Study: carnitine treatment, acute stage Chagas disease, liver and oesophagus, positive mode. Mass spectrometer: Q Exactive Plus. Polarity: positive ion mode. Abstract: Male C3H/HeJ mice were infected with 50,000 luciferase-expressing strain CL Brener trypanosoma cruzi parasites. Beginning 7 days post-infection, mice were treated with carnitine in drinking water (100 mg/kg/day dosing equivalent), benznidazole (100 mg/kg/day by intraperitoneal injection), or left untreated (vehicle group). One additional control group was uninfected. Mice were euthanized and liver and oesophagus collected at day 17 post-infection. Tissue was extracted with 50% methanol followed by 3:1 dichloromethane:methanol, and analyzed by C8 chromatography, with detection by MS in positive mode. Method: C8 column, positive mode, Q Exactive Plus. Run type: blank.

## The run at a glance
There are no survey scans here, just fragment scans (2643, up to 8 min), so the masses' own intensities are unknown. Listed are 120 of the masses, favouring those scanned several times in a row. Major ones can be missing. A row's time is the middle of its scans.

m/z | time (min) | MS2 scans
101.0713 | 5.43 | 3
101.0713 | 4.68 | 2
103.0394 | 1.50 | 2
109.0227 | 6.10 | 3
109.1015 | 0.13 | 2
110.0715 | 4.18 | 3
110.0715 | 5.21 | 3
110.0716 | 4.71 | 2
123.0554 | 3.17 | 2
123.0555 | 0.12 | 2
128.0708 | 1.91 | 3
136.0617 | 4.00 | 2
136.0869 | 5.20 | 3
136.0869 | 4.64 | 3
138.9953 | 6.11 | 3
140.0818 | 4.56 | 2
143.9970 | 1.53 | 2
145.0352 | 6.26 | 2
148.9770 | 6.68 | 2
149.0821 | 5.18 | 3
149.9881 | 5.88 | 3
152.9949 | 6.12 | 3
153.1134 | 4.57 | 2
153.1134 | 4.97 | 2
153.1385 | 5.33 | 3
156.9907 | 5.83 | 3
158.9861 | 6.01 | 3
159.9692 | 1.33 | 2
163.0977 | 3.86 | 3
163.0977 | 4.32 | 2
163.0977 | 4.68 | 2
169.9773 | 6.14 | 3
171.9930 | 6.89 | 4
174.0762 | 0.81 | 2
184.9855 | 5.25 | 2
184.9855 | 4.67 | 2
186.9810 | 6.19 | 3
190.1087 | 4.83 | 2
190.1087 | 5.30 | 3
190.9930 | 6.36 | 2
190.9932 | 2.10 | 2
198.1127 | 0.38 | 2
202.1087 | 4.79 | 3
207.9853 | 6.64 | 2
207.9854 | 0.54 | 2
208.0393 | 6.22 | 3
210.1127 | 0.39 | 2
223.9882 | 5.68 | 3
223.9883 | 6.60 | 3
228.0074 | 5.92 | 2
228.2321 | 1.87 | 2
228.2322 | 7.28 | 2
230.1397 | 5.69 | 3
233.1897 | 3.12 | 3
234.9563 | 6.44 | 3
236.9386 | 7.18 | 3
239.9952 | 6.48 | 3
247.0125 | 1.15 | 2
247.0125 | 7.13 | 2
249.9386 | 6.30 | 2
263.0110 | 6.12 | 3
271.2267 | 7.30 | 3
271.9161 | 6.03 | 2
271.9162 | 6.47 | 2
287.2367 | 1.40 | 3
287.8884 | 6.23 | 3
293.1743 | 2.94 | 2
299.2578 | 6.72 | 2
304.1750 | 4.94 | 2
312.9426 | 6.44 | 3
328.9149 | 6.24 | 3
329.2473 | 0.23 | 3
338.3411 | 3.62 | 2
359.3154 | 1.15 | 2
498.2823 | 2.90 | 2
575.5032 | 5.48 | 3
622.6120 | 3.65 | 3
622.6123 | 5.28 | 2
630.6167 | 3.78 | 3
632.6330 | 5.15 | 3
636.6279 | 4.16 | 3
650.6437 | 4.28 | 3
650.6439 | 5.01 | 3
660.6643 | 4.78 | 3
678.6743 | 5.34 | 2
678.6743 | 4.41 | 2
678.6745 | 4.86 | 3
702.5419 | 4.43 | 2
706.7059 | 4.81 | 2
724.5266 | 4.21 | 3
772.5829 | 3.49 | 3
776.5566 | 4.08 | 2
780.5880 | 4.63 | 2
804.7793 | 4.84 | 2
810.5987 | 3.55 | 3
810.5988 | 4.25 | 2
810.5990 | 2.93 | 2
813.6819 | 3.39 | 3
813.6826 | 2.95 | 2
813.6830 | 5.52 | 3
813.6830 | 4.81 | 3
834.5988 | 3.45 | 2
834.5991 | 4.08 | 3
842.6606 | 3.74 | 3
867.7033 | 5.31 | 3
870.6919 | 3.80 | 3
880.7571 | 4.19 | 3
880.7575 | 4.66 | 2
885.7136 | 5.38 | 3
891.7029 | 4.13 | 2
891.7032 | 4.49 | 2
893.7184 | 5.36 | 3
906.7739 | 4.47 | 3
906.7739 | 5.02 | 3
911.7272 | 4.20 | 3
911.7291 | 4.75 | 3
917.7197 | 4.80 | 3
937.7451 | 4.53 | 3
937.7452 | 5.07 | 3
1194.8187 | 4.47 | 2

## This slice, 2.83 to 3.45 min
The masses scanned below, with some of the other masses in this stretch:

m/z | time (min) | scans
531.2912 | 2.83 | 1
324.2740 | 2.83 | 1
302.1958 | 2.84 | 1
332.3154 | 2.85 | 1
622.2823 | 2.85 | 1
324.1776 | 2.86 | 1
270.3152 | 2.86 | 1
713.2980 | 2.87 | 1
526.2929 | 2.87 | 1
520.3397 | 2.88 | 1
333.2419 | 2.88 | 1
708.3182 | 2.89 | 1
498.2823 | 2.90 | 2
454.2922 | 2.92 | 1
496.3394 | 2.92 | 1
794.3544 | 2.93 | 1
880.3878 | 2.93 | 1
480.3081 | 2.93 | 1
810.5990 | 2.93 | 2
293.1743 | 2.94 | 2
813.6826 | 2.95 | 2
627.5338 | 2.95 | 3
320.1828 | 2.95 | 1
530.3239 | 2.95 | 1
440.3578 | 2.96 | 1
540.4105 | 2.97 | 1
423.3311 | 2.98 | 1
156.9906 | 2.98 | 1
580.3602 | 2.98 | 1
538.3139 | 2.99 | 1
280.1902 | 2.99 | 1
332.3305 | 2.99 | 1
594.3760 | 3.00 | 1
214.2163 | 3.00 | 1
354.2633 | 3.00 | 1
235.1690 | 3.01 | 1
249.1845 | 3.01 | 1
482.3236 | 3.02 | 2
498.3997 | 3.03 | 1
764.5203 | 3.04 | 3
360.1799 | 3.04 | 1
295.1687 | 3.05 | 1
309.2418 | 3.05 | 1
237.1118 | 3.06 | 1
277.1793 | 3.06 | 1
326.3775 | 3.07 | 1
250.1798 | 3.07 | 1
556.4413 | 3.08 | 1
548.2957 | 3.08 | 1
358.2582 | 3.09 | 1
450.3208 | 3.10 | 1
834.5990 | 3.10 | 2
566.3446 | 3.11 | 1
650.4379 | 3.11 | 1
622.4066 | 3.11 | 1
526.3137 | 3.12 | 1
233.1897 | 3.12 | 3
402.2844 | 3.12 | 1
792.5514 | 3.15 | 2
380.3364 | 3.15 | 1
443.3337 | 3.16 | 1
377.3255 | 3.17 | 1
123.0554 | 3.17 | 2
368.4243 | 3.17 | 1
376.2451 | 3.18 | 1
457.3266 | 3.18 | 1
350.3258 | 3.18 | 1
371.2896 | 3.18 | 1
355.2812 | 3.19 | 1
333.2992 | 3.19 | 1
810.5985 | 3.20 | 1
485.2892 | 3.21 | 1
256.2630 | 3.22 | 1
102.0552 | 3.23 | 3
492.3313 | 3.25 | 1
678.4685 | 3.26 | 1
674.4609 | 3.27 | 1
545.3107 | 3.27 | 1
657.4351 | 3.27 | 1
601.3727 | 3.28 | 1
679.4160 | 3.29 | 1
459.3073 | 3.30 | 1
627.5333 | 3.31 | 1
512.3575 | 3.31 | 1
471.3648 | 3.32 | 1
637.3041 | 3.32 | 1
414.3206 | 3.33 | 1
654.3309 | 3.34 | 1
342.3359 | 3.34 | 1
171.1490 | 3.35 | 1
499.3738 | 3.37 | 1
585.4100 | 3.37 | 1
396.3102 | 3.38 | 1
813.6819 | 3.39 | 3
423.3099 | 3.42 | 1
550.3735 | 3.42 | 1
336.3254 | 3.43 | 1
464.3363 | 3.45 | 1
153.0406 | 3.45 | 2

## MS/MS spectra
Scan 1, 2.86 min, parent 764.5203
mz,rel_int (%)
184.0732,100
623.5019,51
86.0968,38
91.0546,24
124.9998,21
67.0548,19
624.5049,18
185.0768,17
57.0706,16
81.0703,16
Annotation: Mass differences fit C2H8NO4P to 623.5019. Best ion formula, uncertain: C43H75NO8P+. Estimated probability 0.76. Likely class: Glycerophospholipids.

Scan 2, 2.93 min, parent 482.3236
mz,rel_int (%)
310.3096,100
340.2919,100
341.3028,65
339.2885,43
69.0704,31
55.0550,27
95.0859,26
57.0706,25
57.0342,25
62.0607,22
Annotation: Composition C23H49NO7P+; not identified further.

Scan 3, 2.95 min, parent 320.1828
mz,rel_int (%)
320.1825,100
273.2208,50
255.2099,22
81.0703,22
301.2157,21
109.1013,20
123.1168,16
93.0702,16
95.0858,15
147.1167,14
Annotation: Small ions: 123.1168 C9H15+, 109.1013 C8H13+, 95.0858 C7H11+, 93.0702 C7H9+, 81.0703 C6H9+.

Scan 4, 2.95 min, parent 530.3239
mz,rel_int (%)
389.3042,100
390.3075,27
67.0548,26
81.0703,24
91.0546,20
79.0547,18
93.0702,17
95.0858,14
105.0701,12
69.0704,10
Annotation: [M+H]+ of LPE 22:4, C27H48NO7P (rule-based lipid annotation).

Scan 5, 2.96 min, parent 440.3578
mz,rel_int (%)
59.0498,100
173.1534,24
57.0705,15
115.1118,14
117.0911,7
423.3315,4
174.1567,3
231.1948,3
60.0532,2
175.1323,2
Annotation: Ion C22H50NO7+, likely [M+NH4]+ of C22H46O7; structure open. Estimated probability 0.95. Likely class: Organooxygen compounds.
Candidates for C22H46O7 [M+NH4]+, with the chance of each: 29% CCCCOCC(C)OCC(C)OCC(C)OCC(C)OCC(C)OCC(C)O; 18% CCCCOC(C)COC(C)COC(C)COC(C)COC(C)COC(C)CO; 4% CC(C)COC(C)COC(C)COC(C)COC(C)COC(C)COC(C)CO; 49% something else

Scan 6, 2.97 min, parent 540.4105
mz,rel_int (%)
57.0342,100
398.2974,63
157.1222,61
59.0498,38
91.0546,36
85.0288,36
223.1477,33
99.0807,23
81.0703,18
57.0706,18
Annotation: Ion C27H58NO9+, likely [M+NH4]+ of C27H54O9; structure open. Estimated probability 0.84. Likely class: Organooxygen compounds.
Candidates for C27H54O9 [M+NH4]+, with the chance of each: 12% C=CCOCC(C)OCC(C)OCC(C)OCC(C)OCC(C)OCC(C)OCC(C)OCC(C)O (in silico); 7% C=CCOC(C)COC(C)COC(C)COC(C)COC(C)COC(C)COC(C)COC(C)CO (in silico); 81% something else

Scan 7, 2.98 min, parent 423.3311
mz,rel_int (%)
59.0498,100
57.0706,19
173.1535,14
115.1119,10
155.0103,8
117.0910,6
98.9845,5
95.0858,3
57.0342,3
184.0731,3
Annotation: Comes out with scan 5, and the two masses fit one molecule, C22H46O7, as [M+NH4]+ there and [M+H]+ here. So this ion is probably C22H47O7+.
Candidates for C22H46O7 [M+H]+, with the chance of each: 23% CCCCOCC(C)OCC(C)OCC(C)OCC(C)OCC(C)OCC(C)O; 6% CCCCOC(C)COC(C)COC(C)COC(C)COC(C)COC(C)CO; 5% CC(C)COC(C)COC(C)COC(C)COC(C)COC(C)COC(C)CO; 66% something else

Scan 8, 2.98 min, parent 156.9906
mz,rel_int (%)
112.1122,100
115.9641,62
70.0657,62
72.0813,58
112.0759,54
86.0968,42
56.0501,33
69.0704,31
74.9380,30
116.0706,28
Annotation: Not annotated.

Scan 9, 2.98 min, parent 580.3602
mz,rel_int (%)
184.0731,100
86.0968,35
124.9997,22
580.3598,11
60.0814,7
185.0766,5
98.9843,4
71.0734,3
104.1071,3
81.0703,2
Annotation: Ion C28H55NO9P+, likely [M+H]+ of C28H54NO9P; structure open. Estimated probability 0.80. Likely class: Glycerophospholipids.

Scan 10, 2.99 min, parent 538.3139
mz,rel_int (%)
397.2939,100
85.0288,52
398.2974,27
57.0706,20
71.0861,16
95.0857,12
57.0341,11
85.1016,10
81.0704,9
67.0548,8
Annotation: Composition C25H49NO9P+; not identified further.

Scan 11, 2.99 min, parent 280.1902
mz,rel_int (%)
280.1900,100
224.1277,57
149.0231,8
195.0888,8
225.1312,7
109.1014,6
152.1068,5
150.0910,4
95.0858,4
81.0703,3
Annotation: Ion C16H26NO3+, likely [M+H]+ of C16H25NO3; structure open. Estimated probability 0.92.

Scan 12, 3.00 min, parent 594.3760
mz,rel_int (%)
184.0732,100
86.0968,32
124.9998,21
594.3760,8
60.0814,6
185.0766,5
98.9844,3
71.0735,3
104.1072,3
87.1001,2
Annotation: Probably PC 21:1;O, C29H57NO9P, as [M]+. Estimated probability 0.85.

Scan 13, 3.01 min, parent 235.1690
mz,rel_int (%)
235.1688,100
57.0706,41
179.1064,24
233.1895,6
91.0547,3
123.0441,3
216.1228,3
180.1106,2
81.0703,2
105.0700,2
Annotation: Mass differences fit C4H8 to 179.1064. [M+H]+ of C15H22O2; a weak lead is 3,5-Ditert-butyl-4-hydroxybenzaldehyde, CC(C)(C)c1cc(C=O)cc(C(C)(C)C)c1O or something close to it. Estimated probability 0.51.
Candidates for C15H22O2 [M+H]+, with the chance of each: 25% 3,5-Ditert-butyl-4-hydroxybenzaldehyde, CC(C)(C)c1cc(C=O)cc(C(C)(C)C)c1O; 12% 3,5-Di-tert-butylsalicylaldehyde, CC(C)(C)c1cc(C=O)c(O)c(C(C)(C)C)c1; 63% something else

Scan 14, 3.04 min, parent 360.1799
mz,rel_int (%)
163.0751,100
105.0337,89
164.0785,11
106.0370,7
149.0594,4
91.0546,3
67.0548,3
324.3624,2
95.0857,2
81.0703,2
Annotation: [M+NH4]+ of C20H22O5; best candidate, uncertain: Di(propylene glycol) dibenzoate, CC(COCC(C)OC(=O)c1ccccc1)OC(=O)c1ccccc1. Estimated probability 0.62. Likely class: Benzene and substituted derivatives.
Candidates for C20H22O5 [M+NH4]+, with the chance of each: 62% Di(propylene glycol) dibenzoate, CC(COCC(C)OC(=O)c1ccccc1)OC(=O)c1ccccc1; 14% 2-(2-benzoyloxypropoxy)propyl benzoate, CC(COC(=O)c1ccccc1)OCC(C)OC(=O)c1ccccc1; 6% 2-(1-benzoyloxypropan-2-yloxy)propyl benzoate, CC(COC(=O)c1ccccc1)OC(C)COC(=O)c1ccccc1; 4% 3-(3-benzoyloxypropoxy)propyl benzoate, O=C(OCCCOCCCOC(=O)c1ccccc1)c1ccccc1; 14% something else

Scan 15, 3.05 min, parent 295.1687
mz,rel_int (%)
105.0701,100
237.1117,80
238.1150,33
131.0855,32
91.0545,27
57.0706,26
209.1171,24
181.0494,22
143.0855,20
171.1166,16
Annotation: Ion C20H23O2+, likely [M+H]+ of C20H22O2; structure open. Estimated probability 0.76.

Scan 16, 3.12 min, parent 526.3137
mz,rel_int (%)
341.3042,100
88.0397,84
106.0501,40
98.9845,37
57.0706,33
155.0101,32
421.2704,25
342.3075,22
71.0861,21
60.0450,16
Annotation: Composition C24H49NO9P+; not identified further. Estimated probability 1.00. Likely class: Glycerophospholipids.

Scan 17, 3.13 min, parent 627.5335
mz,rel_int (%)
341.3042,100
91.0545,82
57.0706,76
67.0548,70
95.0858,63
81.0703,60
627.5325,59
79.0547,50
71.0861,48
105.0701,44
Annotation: Best ion formula, uncertain: C41H71O4+. Estimated probability 0.51.

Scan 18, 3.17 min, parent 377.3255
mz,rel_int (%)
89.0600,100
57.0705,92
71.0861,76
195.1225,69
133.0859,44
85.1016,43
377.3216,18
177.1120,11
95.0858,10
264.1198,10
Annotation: [M+H]+ of C21H44O5; a weak lead is 2-[2-[2-(2-tridecoxyethoxy)ethoxy]ethoxy]ethanol, CCCCCCCCCCCCCOCCOCCOCCOCCO or something close to it. Estimated probability 0.56. Likely class: Organooxygen compounds.

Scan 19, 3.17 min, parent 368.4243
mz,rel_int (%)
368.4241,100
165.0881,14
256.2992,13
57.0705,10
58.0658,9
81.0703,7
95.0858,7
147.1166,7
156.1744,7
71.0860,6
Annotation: Best ion formula, uncertain: C25H54N+. A better scan would help confirm this.

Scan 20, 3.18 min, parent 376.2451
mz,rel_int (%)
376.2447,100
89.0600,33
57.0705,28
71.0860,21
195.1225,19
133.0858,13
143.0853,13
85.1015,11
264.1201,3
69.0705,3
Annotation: Best ion formula, uncertain: C20H35NNaO4+. Estimated probability 0.72.

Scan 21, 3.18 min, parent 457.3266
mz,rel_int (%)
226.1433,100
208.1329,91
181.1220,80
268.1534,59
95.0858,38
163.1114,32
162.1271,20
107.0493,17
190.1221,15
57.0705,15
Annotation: Small ions: 107.0493 C7H7O+, 95.0858 C7H11+, 57.0705 C4H9+. Formula candidates: C24H45N2O6+ 0.43.

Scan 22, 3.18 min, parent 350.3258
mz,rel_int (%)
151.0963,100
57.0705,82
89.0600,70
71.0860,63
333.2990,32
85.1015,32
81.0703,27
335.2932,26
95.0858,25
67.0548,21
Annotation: Mass differences fit NH3 to 333.2990. [M+NH4]+ of C19H40O4; a weak lead is 2-[2-(2-tridecoxyethoxy)ethoxy]ethanol, CCCCCCCCCCCCCOCCOCCOCCO or something close to it. Estimated probability 0.54. Likely class: Organooxygen compounds.

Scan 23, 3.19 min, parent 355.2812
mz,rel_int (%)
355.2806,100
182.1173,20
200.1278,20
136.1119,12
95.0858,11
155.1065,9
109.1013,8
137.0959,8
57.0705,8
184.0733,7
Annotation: Appears at about the same time as scan 22, and the two masses fit one molecule, C19H40O4, as [M+NH4]+ there and [M+Na]+ here. Going by this scan only: Small ions: 136.1119 C9H14N+, 109.1013 C8H13+, 95.0858 C7H11+, 57.0705 C4H9+.

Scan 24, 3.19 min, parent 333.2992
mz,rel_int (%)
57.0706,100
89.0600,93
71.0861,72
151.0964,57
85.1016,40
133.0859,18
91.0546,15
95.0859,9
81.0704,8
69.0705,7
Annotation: Elutes with scan 22, and the two masses fit one molecule, C19H40O4, as [M+NH4]+ there and [M+H]+ here. [M+H]+ of C19H40O4; a weak lead is 2-[2-(2-tridecoxyethoxy)ethoxy]ethanol, CCCCCCCCCCCCCOCCOCCOCCO or something close to it. Estimated probability 0.63. Likely class: Organooxygen compounds.

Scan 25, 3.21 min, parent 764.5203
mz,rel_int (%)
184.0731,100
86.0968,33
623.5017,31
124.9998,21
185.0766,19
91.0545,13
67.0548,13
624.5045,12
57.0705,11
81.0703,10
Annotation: Mass differences fit C2H8NO4P to 623.5017. Best ion formula, uncertain: C43H75NO8P+. Estimated probability 0.76. Likely class: Glycerophospholipids.

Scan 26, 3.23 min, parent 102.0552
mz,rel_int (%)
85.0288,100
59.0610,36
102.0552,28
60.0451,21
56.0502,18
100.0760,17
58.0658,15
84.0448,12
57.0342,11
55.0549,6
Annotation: Mass differences fit NH3 to 85.0288, C2H2O to 60.0451, CO2 to 58.0658, CH2O2 to 56.0502. Ion C4H8NO2+, likely [M+H]+ of C4H7NO2; structure open. Estimated probability 0.72.
Candidates for C4H7NO2 [M+H]+, with the chance of each: 36% Acetoacetamide, CC(=O)CC(N)=O; 64% something else

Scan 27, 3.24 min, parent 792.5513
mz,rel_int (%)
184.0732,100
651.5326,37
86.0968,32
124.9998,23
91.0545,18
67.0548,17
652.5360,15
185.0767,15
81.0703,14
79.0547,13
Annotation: Mass differences fit C2H8NO4P to 651.5326. Best ion formula, uncertain: C45H79NO8P+. Estimated probability 0.85. Likely class: Glycerophospholipids.

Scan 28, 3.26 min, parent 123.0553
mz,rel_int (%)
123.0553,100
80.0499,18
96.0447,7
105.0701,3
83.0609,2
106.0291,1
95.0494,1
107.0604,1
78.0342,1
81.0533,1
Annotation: Mass differences fit HCN to 96.0447, HNCO to 80.0499. [M+H]+ of C6H6N2O; best candidate, uncertain: Nicotinamide, NC(=O)c1cccnc1. Estimated probability 0.58. Likely class: Pyridines and derivatives.
Candidates for C6H6N2O [M+H]+, with the chance of each: 58% Nicotinamide, NC(=O)c1cccnc1; 42% something else

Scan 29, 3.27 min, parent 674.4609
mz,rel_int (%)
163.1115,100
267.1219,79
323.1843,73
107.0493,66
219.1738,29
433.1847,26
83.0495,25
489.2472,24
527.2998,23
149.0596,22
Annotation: [M+NH4]+ of C39H60O8, probably CC(C)(C)c1cc(CCC(=O)OCC(CO)(CO)COC(=O)CCc2cc(C(C)(C)C)c(O)c(C(C)(C)C)c2)cc(C(C)(C)C)c1O.

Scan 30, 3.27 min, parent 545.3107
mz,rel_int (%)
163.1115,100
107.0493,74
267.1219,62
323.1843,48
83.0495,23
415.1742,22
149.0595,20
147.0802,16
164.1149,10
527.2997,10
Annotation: [M+H]+ of C31H44O8, probably CC(C)(C)c1cc(CCC(=O)OCC(CO)(CO)COC(=O)CCc2ccc(O)c(C(C)(C)C)c2)ccc1O. Estimated probability 0.72. Likely class: Benzene and substituted derivatives.
Candidates for C31H44O8 [M+H]+, with the chance of each: 72% CC(C)(C)c1cc(CCC(=O)OCC(CO)(CO)COC(=O)CCc2ccc(O)c(C(C)(C)C)c2)ccc1O; 28% something else

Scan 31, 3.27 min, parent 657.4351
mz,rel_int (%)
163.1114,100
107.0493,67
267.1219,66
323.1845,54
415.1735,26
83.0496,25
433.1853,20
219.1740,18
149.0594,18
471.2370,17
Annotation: Appears at about the same time as scan 29, and the two masses fit one molecule, C39H60O8, as [M+NH4]+ there and [M+H]+ here. [M+H]+ of C39H60O8, probably CC(C)(C)c1cc(CCC(=O)OCC(CO)(CO)COC(=O)CCc2cc(C(C)(C)C)c(O)c(C(C)(C)C)c2)cc(C(C)(C)C)c1O. Estimated probability 0.71. Likely class: Benzene and substituted derivatives.
Candidates for C39H60O8 [M+H]+, with the chance of each: 71% CC(C)(C)c1cc(CCC(=O)OCC(CO)(CO)COC(=O)CCc2cc(C(C)(C)C)c(O)c(C(C)(C)C)c2)cc(C(C)(C)C)c1O; 29% something else

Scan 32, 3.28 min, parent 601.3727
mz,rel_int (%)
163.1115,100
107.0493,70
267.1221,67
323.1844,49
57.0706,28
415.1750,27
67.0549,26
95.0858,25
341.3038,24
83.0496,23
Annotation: Best ion formula, uncertain: C35H53O8+. Estimated probability 0.63.
Candidates for C35H52O8 [M+H]+, with the chance of each: 16% CC(C)(C)c1cc(CCC(=O)OCC(CO)(CO)COC(=O)CCc2cc(C(C)(C)C)c(O)c(C(C)(C)C)c2)ccc1O (in silico); 84% something else

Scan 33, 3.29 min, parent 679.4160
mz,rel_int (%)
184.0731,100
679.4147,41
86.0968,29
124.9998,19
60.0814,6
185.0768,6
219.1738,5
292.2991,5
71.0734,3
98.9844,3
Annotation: Comes out with scan 29, and together they fit one molecule, C39H60O8, as [M+NH4]+ there and [M+Na]+ here. From this scan alone: Small ions: 86.0968 C5H12N+, 60.0814 C3H10N+.

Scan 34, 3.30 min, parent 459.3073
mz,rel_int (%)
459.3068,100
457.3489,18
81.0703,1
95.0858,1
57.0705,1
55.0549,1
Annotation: Best ion formula, uncertain: C26H44NaO5+. This ion alone may not settle the call.

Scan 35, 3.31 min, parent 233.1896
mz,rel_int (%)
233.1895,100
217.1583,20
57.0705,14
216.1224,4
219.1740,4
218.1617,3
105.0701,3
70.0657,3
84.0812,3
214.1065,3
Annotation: Small ions: 105.0701 C8H9+, 57.0705 C4H9+.

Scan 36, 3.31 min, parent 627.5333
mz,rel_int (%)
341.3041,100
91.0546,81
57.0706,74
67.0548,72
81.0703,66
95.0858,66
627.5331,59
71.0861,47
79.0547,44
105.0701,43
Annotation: Best ion formula, uncertain: C41H71O4+. Estimated probability 0.51.

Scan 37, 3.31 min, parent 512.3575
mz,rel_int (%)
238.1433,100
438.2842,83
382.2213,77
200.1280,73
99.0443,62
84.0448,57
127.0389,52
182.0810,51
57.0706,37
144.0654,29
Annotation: Best ion formula, uncertain: C28H50NO7+. Estimated probability 0.64.

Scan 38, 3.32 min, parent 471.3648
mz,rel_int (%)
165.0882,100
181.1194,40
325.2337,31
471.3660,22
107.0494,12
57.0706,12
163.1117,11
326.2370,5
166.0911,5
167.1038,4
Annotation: Small ions: 107.0494 C7H7O+, 57.0706 C4H9+.

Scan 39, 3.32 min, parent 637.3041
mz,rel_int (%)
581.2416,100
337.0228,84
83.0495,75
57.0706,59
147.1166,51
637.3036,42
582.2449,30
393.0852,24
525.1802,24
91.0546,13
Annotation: Mass differences fit C4H8 to 581.2416. Best ion formula, uncertain: C33H51O8P2+. Estimated probability 0.66.

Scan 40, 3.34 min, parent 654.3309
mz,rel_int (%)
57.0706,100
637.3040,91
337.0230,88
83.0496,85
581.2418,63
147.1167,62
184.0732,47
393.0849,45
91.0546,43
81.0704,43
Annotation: Best ion formula, uncertain: C33H54NO8P2+. Estimated probability 0.78.

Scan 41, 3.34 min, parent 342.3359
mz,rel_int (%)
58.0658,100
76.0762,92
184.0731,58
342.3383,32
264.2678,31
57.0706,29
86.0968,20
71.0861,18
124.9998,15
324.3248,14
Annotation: Small ions: 86.0968 C5H12N+, 76.0762 C3H10NO+, 71.0861 C5H11+, 58.0658 C3H8N+, 57.0706 C4H9+.

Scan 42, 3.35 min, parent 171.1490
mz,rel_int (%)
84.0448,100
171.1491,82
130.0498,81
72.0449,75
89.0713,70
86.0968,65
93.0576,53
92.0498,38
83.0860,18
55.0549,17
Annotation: Best ion formula, uncertain: C9H19N2O+. Estimated probability 0.57.

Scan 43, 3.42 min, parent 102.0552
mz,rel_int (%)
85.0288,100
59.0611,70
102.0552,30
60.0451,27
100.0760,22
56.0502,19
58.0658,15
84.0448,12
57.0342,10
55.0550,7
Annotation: Mass differences fit NH3 to 85.0288, C2H2O to 60.0451, CO2 to 58.0658, CH2O2 to 56.0502. Ion C4H8NO2+, likely [M+H]+ of C4H7NO2; structure open. Estimated probability 0.72.
Candidates for C4H7NO2 [M+H]+, with the chance of each: 36% Acetoacetamide, CC(=O)CC(N)=O; 64% something else

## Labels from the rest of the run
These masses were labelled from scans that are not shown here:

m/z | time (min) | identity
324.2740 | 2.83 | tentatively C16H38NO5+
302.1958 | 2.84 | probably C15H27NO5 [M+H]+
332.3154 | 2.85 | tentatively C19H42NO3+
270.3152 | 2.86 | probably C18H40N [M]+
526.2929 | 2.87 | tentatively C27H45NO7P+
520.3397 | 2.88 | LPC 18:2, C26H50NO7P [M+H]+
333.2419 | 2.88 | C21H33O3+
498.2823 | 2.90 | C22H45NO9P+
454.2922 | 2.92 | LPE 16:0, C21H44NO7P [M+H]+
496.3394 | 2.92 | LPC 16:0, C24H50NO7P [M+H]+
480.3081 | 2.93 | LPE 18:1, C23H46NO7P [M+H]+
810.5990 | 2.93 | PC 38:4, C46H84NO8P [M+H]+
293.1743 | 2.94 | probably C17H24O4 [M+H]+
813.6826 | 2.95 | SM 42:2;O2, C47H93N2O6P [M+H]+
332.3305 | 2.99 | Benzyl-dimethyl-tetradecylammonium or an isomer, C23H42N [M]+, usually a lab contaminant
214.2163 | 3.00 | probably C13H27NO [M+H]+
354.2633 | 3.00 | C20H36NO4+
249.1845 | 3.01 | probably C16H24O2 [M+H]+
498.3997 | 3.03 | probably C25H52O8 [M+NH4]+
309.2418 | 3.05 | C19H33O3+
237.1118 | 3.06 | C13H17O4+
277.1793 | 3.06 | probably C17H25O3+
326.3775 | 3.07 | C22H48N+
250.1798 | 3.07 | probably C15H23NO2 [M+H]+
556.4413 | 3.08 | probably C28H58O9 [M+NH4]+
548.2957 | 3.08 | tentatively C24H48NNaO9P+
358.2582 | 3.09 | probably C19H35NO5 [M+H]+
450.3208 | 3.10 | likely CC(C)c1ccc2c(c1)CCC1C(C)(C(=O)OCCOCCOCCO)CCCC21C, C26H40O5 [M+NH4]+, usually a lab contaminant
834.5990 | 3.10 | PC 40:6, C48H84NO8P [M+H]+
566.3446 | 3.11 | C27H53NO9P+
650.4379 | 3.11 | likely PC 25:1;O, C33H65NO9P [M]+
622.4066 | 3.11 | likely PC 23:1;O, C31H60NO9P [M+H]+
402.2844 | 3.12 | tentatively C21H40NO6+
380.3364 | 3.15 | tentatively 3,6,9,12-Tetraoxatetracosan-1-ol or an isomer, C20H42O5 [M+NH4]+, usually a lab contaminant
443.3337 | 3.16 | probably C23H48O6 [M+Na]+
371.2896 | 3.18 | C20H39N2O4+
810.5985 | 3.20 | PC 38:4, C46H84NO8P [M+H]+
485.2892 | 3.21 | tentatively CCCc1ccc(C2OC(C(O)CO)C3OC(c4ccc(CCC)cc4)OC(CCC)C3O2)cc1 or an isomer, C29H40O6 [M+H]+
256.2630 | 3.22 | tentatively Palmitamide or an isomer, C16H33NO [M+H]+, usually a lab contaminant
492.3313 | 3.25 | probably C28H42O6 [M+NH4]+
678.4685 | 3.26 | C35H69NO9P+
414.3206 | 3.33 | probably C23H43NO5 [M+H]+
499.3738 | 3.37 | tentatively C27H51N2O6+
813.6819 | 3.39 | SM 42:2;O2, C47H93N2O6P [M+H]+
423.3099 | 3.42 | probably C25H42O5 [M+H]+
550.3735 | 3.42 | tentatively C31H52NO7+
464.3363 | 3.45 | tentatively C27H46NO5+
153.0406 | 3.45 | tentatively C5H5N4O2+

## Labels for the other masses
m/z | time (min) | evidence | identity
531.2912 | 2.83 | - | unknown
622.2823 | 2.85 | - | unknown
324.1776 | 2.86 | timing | probably [M+Na]+ of the molecule that gives 302.1958 (C15H27NO5)
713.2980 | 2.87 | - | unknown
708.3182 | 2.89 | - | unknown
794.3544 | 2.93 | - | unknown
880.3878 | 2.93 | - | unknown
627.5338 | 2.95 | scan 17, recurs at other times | tentatively C41H71O4+ (perhaps background, or a peak's tail)
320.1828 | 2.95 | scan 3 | unknown
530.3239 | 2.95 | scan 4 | LPE 22:4, C27H48NO7P [M+H]+
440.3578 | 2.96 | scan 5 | probably C22H46O7 [M+NH4]+
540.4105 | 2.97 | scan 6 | probably C27H54O9 [M+NH4]+
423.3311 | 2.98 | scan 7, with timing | probably [M+H]+ of the molecule that gives 440.3578 (C22H46O7)
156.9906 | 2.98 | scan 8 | unknown
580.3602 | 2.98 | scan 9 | probably C28H54NO9P [M+H]+
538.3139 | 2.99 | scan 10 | probably C25H49NO9P+
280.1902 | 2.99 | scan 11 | probably C16H25NO3 [M+H]+
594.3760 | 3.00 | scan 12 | likely PC 21:1;O, C29H57NO9P [M]+
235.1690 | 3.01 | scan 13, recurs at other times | tentatively 3,5-Ditert-butyl-4-hydroxybenzaldehyde or an isomer, C15H22O2 [M+H]+, usually a lab contaminant (perhaps background, or a peak's tail)
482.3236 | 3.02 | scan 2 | probably C23H49NO7P+
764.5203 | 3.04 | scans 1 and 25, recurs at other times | tentatively C43H75NO8P+ (perhaps background, or a peak's tail)
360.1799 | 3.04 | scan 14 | tentatively Di(propylene glycol) dibenzoate, C20H22O5 [M+NH4]+, usually a lab contaminant
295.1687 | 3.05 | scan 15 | probably C20H22O2 [M+H]+
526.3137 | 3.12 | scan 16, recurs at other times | C24H49NO9P+ (perhaps background, or a peak's tail)
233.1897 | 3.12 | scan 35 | unknown
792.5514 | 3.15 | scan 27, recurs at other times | tentatively C45H79NO8P+ (perhaps background, or a peak's tail)
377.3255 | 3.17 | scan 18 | tentatively 2-[2-[2-(2-tridecoxyethoxy)ethoxy]ethoxy]ethanol or an isomer, C21H44O5 [M+H]+, usually a lab contaminant
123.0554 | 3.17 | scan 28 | tentatively Nicotinamide, C6H6N2O [M+H]+
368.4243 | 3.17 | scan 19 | tentatively C25H54N+
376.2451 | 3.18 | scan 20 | tentatively C20H35NNaO4+
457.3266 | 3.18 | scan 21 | unknown
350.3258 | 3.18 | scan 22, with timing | probably [M+NH4]+ of the molecule that gives 333.2992 (tentatively 2-[2-(2-tridecoxyethoxy)ethoxy]ethanol or an isomer), usually a lab contaminant
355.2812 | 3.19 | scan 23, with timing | probably [M+Na]+ of the molecule that gives 333.2992 (tentatively 2-[2-(2-tridecoxyethoxy)ethoxy]ethanol or an isomer), usually a lab contaminant
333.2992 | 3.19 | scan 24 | tentatively 2-[2-(2-tridecoxyethoxy)ethoxy]ethanol or an isomer, C19H40O4 [M+H]+, usually a lab contaminant
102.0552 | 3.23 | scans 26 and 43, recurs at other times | probably C4H7NO2 [M+H]+ (perhaps background, or a peak's tail)
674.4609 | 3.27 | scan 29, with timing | probably [M+NH4]+ of the molecule that gives 657.4351 (C39H60O8), usually a lab contaminant
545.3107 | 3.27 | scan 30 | likely CC(C)(C)c1cc(CCC(=O)OCC(CO)(CO)COC(=O)CCc2ccc(O)c(C(C)(C)C)c2)ccc1O, C31H44O8 [M+H]+, usually a lab contaminant
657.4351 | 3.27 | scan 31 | likely CC(C)(C)c1cc(CCC(=O)OCC(CO)(CO)COC(=O)CCc2cc(C(C)(C)C)c(O)c(C(C)(C)C)c2)cc(C(C)(C)C)c1O, C39H60O8 [M+H]+, usually a lab contaminant
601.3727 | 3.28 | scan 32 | tentatively C35H53O8+
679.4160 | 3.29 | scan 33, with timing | probably [M+Na]+ of the molecule that gives 657.4351 (C39H60O8), usually a lab contaminant
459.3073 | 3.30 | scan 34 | tentatively C26H44NaO5+
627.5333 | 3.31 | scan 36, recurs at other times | tentatively C41H71O4+ (perhaps background, or a peak's tail)
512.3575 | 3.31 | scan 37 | tentatively C28H50NO7+
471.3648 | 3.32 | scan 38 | unknown
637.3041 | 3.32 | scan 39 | tentatively C33H51O8P2+
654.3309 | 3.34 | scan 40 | tentatively C33H54NO8P2+
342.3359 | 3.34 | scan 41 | unknown
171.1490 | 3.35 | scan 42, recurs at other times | tentatively C9H19N2O+ (perhaps background, or a peak's tail)
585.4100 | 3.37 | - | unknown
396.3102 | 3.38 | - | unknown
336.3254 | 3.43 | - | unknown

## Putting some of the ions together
- At 2.84 min, 2 masses probably come from one molecule, C15H27NO5: 302.1958 [M+H]+ and 324.1776 [M+Na]+.
- At 2.96 min, 2 masses probably come from one molecule, C22H46O7: 440.3578 [M+NH4]+ and 423.3311 [M+H]+.
- At 3.19 min, 3 masses probably come from one molecule, tentatively 2-[2-(2-tridecoxyethoxy)ethoxy]ethanol or an isomer (C19H40O4), usually a lab contaminant: 333.2992 [M+H]+, 355.2812 [M+Na]+ and 350.3258 [M+NH4]+.
- At 3.27 min, 3 masses probably come from one molecule, likely CC(C)(C)c1cc(CCC(=O)OCC(CO)(CO)COC(=O)CCc2cc(C(C)(C)C)c(O)c(C(C)(C)C)c2)cc(C(C)(C)C)c1O (C39H60O8), usually a lab contaminant: 657.4351 [M+H]+, 679.4160 [M+Na]+ and 674.4609 [M+NH4]+.